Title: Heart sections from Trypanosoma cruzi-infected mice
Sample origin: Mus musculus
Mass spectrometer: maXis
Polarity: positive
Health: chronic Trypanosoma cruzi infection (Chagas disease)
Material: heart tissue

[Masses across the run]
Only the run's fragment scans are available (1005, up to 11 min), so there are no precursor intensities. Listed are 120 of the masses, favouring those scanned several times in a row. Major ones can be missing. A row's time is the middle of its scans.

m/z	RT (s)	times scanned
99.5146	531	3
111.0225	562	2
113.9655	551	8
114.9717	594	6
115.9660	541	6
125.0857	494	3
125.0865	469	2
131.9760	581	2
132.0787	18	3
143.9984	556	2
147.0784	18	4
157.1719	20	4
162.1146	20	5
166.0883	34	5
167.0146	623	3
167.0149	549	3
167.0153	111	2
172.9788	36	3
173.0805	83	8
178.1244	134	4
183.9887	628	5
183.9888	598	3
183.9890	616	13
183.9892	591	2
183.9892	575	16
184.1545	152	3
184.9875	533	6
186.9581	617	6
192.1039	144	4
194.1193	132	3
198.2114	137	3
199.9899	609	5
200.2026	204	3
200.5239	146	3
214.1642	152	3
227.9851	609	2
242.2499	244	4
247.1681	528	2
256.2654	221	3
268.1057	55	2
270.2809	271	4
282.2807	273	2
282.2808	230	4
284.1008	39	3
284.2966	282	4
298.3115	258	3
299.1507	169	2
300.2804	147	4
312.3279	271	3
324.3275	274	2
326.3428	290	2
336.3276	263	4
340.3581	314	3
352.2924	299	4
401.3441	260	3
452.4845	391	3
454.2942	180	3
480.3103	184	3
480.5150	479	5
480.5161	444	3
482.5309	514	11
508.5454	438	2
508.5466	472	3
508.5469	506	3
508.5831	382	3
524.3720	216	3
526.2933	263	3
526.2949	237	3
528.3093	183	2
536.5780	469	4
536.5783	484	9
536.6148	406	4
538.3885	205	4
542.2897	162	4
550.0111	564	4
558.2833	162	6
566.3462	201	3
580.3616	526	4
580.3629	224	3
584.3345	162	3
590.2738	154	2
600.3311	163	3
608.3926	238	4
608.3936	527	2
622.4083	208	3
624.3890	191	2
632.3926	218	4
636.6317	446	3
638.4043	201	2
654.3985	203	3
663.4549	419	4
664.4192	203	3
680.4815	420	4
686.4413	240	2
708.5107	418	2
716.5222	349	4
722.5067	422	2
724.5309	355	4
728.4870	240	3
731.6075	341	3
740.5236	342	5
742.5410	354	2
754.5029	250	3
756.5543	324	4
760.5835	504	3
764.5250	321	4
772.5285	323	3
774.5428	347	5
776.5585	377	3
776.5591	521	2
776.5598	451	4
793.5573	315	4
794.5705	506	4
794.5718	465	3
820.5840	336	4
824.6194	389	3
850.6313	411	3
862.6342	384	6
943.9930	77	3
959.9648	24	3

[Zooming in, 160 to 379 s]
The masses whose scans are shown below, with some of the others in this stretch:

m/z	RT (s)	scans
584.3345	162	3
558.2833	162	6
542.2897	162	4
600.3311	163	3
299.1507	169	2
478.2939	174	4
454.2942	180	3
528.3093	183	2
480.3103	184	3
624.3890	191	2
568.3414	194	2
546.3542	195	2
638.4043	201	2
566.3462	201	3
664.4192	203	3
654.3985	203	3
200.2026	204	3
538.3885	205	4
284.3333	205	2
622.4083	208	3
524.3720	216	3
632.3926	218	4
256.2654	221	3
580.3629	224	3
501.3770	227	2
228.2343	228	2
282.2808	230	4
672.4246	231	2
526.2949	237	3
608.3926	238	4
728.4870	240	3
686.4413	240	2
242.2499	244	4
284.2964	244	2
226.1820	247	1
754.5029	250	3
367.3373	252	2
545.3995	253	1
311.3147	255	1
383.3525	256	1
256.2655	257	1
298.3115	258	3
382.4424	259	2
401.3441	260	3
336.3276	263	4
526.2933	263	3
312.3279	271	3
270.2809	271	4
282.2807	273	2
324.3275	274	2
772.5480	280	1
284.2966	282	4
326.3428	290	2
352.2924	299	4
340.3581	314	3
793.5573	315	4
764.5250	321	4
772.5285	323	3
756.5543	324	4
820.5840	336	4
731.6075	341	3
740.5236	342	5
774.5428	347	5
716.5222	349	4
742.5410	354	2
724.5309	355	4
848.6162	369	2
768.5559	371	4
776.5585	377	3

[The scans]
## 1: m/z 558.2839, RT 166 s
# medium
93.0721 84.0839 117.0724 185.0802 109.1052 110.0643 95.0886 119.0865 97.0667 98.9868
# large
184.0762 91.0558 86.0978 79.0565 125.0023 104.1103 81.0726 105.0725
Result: Formula only (level 4): C28H34F3N7O2, [M+H]+.
Assigned peaks:
  79.0565: C3H8FO+
  86.0978: C5H12N+
  93.0721: C4H10FO+
  98.9868: C4FO2+
  105.0725: C5H10FO+
  117.0724: C6H10FO+

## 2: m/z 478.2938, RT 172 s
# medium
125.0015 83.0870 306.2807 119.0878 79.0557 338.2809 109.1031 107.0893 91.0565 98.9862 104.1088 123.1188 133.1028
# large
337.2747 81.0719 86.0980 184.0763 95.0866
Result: The ion is C23H45NO7P+. (p = 0.94). Class: Glycerophospholipids.
Assigned peaks:
  79.0557: C6H7+
  83.0870: C6H11+
  95.0866: C7H11+
  184.0763: C12H10NO+
  306.2807: C20H36NO+
  337.2747: C21H37O3+

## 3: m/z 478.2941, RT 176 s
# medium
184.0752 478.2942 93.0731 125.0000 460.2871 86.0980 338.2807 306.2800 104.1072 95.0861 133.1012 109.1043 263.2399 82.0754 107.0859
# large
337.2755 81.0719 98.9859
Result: The ion is C23H45NO7P+. (p = 0.99). Class: Glycerophospholipids.
Assigned peaks:
  95.0861: C7H11+
  104.1072: C5H14NO+
  107.0859: C8H11+
  133.1012: C10H13+
  184.0752: C12H10NO+
  306.2800: C20H36NO+
  337.2755: C21H37O3+
  478.2942: C23H45NO7P+ precursor

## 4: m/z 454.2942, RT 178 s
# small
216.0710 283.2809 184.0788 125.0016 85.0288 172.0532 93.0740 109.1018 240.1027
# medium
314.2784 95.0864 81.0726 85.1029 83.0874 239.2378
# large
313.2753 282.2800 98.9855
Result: [M+H]+ of LPE 16:0, C21H44NO7P (rule-based lipid annotation).
Assigned peaks:
  95.0864: C7H11+
  98.9855: H4O4P+
  239.2378: C16H31O+
  282.2800: C18H36NO+
  313.2753: C19H37O3+

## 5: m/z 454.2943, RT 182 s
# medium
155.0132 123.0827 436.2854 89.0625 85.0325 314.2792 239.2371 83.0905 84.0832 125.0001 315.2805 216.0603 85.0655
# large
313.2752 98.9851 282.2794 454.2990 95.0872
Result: The ion is C21H45NO7P+. (p = 0.99). Class: Glycerophospholipids.
Assigned peaks:
  85.0655: C5H9O+
  98.9851: H4O4P+
  239.2371: C16H31O+
  282.2794: C18H36NO+
  313.2752: C19H37O3+
  436.2854: C21H43NO6P+ (H2O lost)

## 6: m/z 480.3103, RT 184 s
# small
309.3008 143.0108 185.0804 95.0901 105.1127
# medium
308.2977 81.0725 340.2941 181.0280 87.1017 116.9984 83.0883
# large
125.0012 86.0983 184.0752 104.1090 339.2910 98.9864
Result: The ion is C23H47NO7P+. (p = 1.00). Class: Glycerophospholipids.
Assigned peaks:
  143.0108: C2H8O5P+
  184.0752: C12H10NO+
  308.2977: C20H38NO+
  339.2910: C21H39O3+

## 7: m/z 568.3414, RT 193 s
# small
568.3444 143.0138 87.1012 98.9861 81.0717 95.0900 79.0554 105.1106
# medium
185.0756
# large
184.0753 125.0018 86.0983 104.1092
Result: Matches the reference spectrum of LPC 22:6: C30H50NO7P, ion [M+H]+. The chain is known only by its carbons and double bonds. Belongs to lysophosphatidylcholine.
Assigned peaks:
  184.0753: C12H10NO+
  568.3444: C30H51NO7P+ precursor

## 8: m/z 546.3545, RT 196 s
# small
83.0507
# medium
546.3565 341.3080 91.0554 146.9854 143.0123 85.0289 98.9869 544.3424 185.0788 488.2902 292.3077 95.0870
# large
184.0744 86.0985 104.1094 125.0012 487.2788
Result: The ion is C26H54NNaO7P+. (p = 1.00). Class: Glycerophospholipids.
Assigned peaks:
  83.0507: C5H7O+
  85.0289: C4H5O2+
  91.0554: C7H7+
  95.0870: C7H11+
  146.9854: C4H4O4P+
  487.2788: C23H45NaO7P+ (C3H9N lost)
  546.3565: C26H54NNaO7P+ precursor

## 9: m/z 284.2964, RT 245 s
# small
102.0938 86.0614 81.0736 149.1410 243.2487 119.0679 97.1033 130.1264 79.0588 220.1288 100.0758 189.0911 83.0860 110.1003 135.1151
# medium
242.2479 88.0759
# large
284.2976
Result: Likely formula C18H37NO ([M+H]+, ion C18H38NO+).

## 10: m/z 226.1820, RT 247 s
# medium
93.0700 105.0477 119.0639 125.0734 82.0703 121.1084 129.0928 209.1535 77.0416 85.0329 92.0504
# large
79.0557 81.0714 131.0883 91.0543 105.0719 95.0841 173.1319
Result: The ion is C13H24NO2+. This scan alone may not settle the call.

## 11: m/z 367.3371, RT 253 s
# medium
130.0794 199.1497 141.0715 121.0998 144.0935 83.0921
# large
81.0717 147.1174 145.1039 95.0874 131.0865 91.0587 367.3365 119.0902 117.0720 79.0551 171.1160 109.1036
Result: Best ion formula, uncertain: C27H43+. Some main peaks are unassigned, so the spectrum may be mixed.

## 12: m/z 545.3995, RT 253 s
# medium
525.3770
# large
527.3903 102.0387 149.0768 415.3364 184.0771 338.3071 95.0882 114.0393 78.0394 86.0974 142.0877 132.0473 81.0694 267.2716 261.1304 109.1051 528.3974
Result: Precursor loses H2O to 527.3903. Fragments with one fitting formula: 142.0877 C7H12NO2+, 86.0974 C5H12N+. No confident formula. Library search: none.

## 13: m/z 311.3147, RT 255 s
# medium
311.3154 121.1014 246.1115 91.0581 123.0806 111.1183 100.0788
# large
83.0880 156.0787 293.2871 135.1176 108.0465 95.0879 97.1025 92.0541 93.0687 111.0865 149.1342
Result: Fragments with one fitting formula: 111.1183 C8H15+, 97.1025 C7H13+. No confident formula. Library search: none.

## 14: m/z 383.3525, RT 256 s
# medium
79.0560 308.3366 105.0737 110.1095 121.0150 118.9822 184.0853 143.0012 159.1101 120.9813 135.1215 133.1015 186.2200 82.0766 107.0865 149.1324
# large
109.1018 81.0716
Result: Best ion formula, uncertain: C24H47O3+.

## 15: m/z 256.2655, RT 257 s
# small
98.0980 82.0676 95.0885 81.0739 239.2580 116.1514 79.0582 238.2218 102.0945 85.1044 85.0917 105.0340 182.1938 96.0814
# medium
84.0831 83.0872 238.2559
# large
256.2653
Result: The ion is C16H34NO+. This scan alone may not settle the call.

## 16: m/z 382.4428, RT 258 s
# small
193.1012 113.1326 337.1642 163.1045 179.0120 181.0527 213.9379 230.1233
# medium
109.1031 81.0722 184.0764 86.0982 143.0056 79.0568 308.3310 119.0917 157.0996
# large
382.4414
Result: Fragments with one fitting formula: 113.1326 C8H17+. No confident formula. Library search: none.

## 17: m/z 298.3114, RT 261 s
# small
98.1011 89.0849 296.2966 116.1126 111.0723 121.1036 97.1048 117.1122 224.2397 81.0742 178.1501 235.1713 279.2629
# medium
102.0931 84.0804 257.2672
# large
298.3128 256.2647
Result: Likely formula C19H39NO ([M+H]+, ion C19H40NO+). (p = 0.90).
Possible structures for C19H39NO [M+H]+ (probability):
  Hexadecanoic acid propylamide, CCCCCCCCCCCCCCCC(=O)NCCC, p=0.19
  Palmitoylisopropylamide, CCCCCCCCCCCCCCCC(=O)NC(C)C, p=0.04
  none of these, p=0.77
Assigned peaks:
  84.0804: C5H10N+
  256.2647: C16H34NO+ (C3H6 lost)
  298.3128: C19H40NO+ precursor

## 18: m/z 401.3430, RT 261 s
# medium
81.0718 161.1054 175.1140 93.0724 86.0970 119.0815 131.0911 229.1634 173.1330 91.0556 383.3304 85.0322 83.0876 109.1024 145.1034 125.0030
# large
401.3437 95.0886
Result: Precursor loses H2O to 383.3304. Fragments with one fitting formula: 173.1330 C13H17+, 109.1024 C8H13+, 86.0970 C5H12N+. No confident formula. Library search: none.

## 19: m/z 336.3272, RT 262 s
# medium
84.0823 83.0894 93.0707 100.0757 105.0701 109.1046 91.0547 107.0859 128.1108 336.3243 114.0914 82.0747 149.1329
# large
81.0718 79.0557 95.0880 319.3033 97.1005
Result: Best ion formula, uncertain: C22H42NO+.

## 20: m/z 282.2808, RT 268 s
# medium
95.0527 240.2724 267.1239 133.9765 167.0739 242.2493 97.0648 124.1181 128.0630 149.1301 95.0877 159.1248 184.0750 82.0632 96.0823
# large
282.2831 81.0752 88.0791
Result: Fragments with one fitting formula: 96.0823 C6H10N+. No confident formula. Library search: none.

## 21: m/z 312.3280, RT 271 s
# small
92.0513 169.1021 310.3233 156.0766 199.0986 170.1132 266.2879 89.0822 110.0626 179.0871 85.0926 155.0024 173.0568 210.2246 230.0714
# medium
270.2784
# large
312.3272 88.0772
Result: The ion is C20H42NO+. This scan alone may not settle the call.

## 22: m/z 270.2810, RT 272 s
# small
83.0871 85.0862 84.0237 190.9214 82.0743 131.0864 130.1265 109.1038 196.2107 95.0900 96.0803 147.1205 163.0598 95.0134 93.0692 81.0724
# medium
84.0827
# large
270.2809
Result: Best ion formula, uncertain: C17H36NO+. This scan alone may not settle the call.

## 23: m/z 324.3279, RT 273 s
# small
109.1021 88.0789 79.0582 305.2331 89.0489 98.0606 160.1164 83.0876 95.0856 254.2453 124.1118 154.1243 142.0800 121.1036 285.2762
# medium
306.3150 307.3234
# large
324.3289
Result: Best ion formula, uncertain: C21H42NO+. This scan alone may not settle the call. (p = 0.81).
Assigned peaks:
  95.0856: C7H11+
  98.0606: C5H8NO+
  109.1021: C8H13+
  124.1118: C8H14N+
  306.3150: C21H40N+ (H2O lost)
  324.3289: C21H42NO+ precursor

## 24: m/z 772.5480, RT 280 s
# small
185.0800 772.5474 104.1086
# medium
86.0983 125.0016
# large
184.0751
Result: Probably PC 34:3;O, C42H78NO9P, as [M+H]+. (p = 0.87)

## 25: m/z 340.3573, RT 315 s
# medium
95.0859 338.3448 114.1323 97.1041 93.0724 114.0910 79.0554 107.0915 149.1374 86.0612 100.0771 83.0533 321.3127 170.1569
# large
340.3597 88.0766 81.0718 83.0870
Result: Best ion formula, uncertain: C22H46NO+.

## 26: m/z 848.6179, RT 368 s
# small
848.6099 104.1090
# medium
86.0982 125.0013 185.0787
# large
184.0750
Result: The ion is C49H87NO8P+. (p = 0.99) Class: Glycerophospholipids.

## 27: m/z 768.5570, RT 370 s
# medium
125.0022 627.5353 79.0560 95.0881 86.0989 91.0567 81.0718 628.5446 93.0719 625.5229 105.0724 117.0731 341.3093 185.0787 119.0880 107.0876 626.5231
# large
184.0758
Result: The ion is C43H79NO8P+. (p = 0.96). Class: Glycerophospholipids.
Assigned peaks:
  184.0758: C12H10NO+
  626.5231: C37H73NO4P+
  627.5353: C41H71O4+
  628.5446: C37H75NO4P+

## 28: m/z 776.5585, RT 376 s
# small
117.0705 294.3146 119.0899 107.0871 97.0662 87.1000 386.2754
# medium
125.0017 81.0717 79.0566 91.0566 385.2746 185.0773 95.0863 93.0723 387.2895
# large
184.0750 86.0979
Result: The ion is C45H79NO7P+. (p = 0.98). Class: Glycerophospholipids.
Assigned peaks:
  86.0979: C5H12N+
  95.0863: C7H11+
  117.0705: C9H9+
  387.2895: C25H39O3+

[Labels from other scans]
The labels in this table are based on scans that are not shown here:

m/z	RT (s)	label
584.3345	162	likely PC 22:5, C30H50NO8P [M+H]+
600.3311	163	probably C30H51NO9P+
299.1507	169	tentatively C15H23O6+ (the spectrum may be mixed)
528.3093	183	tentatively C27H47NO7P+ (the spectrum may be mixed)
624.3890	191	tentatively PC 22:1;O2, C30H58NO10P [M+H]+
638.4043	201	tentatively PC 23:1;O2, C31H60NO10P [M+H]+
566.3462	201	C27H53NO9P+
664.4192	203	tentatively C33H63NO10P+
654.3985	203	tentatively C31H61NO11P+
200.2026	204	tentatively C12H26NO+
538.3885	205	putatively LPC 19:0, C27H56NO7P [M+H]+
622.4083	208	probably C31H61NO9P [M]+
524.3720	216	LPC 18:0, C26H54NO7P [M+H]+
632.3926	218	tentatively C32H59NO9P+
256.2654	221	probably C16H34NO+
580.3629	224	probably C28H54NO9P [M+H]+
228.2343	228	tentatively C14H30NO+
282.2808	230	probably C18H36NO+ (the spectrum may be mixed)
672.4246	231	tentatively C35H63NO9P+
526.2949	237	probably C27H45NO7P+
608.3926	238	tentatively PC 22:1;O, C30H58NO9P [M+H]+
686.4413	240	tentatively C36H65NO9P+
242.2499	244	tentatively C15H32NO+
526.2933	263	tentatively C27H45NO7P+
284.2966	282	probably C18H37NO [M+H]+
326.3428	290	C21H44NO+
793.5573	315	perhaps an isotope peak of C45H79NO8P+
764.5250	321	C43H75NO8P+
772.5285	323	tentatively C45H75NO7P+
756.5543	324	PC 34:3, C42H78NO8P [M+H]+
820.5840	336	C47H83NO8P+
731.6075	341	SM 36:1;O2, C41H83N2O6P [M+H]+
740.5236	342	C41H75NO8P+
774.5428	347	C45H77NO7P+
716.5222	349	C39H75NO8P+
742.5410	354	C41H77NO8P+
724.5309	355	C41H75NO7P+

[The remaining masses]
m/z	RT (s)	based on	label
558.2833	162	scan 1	probably C28H34F3N7O2 [M+H]+
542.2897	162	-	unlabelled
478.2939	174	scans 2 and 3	C23H45NO7P+
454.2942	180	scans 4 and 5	LPE 16:0, C21H44NO7P [M+H]+
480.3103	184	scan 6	C23H47NO7P+
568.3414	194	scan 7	putatively LPC 22:6, C30H50NO7P [M+H]+
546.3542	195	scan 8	C26H54NNaO7P+
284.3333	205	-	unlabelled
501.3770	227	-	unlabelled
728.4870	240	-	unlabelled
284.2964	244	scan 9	probably C18H37NO [M+H]+
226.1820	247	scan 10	probably C13H24NO2+
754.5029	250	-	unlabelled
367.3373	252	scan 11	tentatively C27H43+ (the spectrum may be mixed)
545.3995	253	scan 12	unlabelled
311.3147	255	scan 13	unlabelled
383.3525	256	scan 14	tentatively C24H47O3+
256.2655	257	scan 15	probably C16H34NO+
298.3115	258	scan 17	probably C19H39NO [M+H]+
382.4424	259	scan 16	unlabelled
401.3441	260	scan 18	unlabelled
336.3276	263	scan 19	tentatively C22H42NO+
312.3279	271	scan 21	probably C20H42NO+
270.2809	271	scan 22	tentatively C17H36NO+
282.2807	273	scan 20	unlabelled
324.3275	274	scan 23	tentatively C21H42NO+
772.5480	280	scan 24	likely PC 34:3;O, C42H78NO9P [M+H]+
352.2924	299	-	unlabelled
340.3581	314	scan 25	tentatively C22H46NO+
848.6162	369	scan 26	C49H87NO8P+
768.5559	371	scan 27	C43H79NO8P+
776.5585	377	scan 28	C45H79NO7P+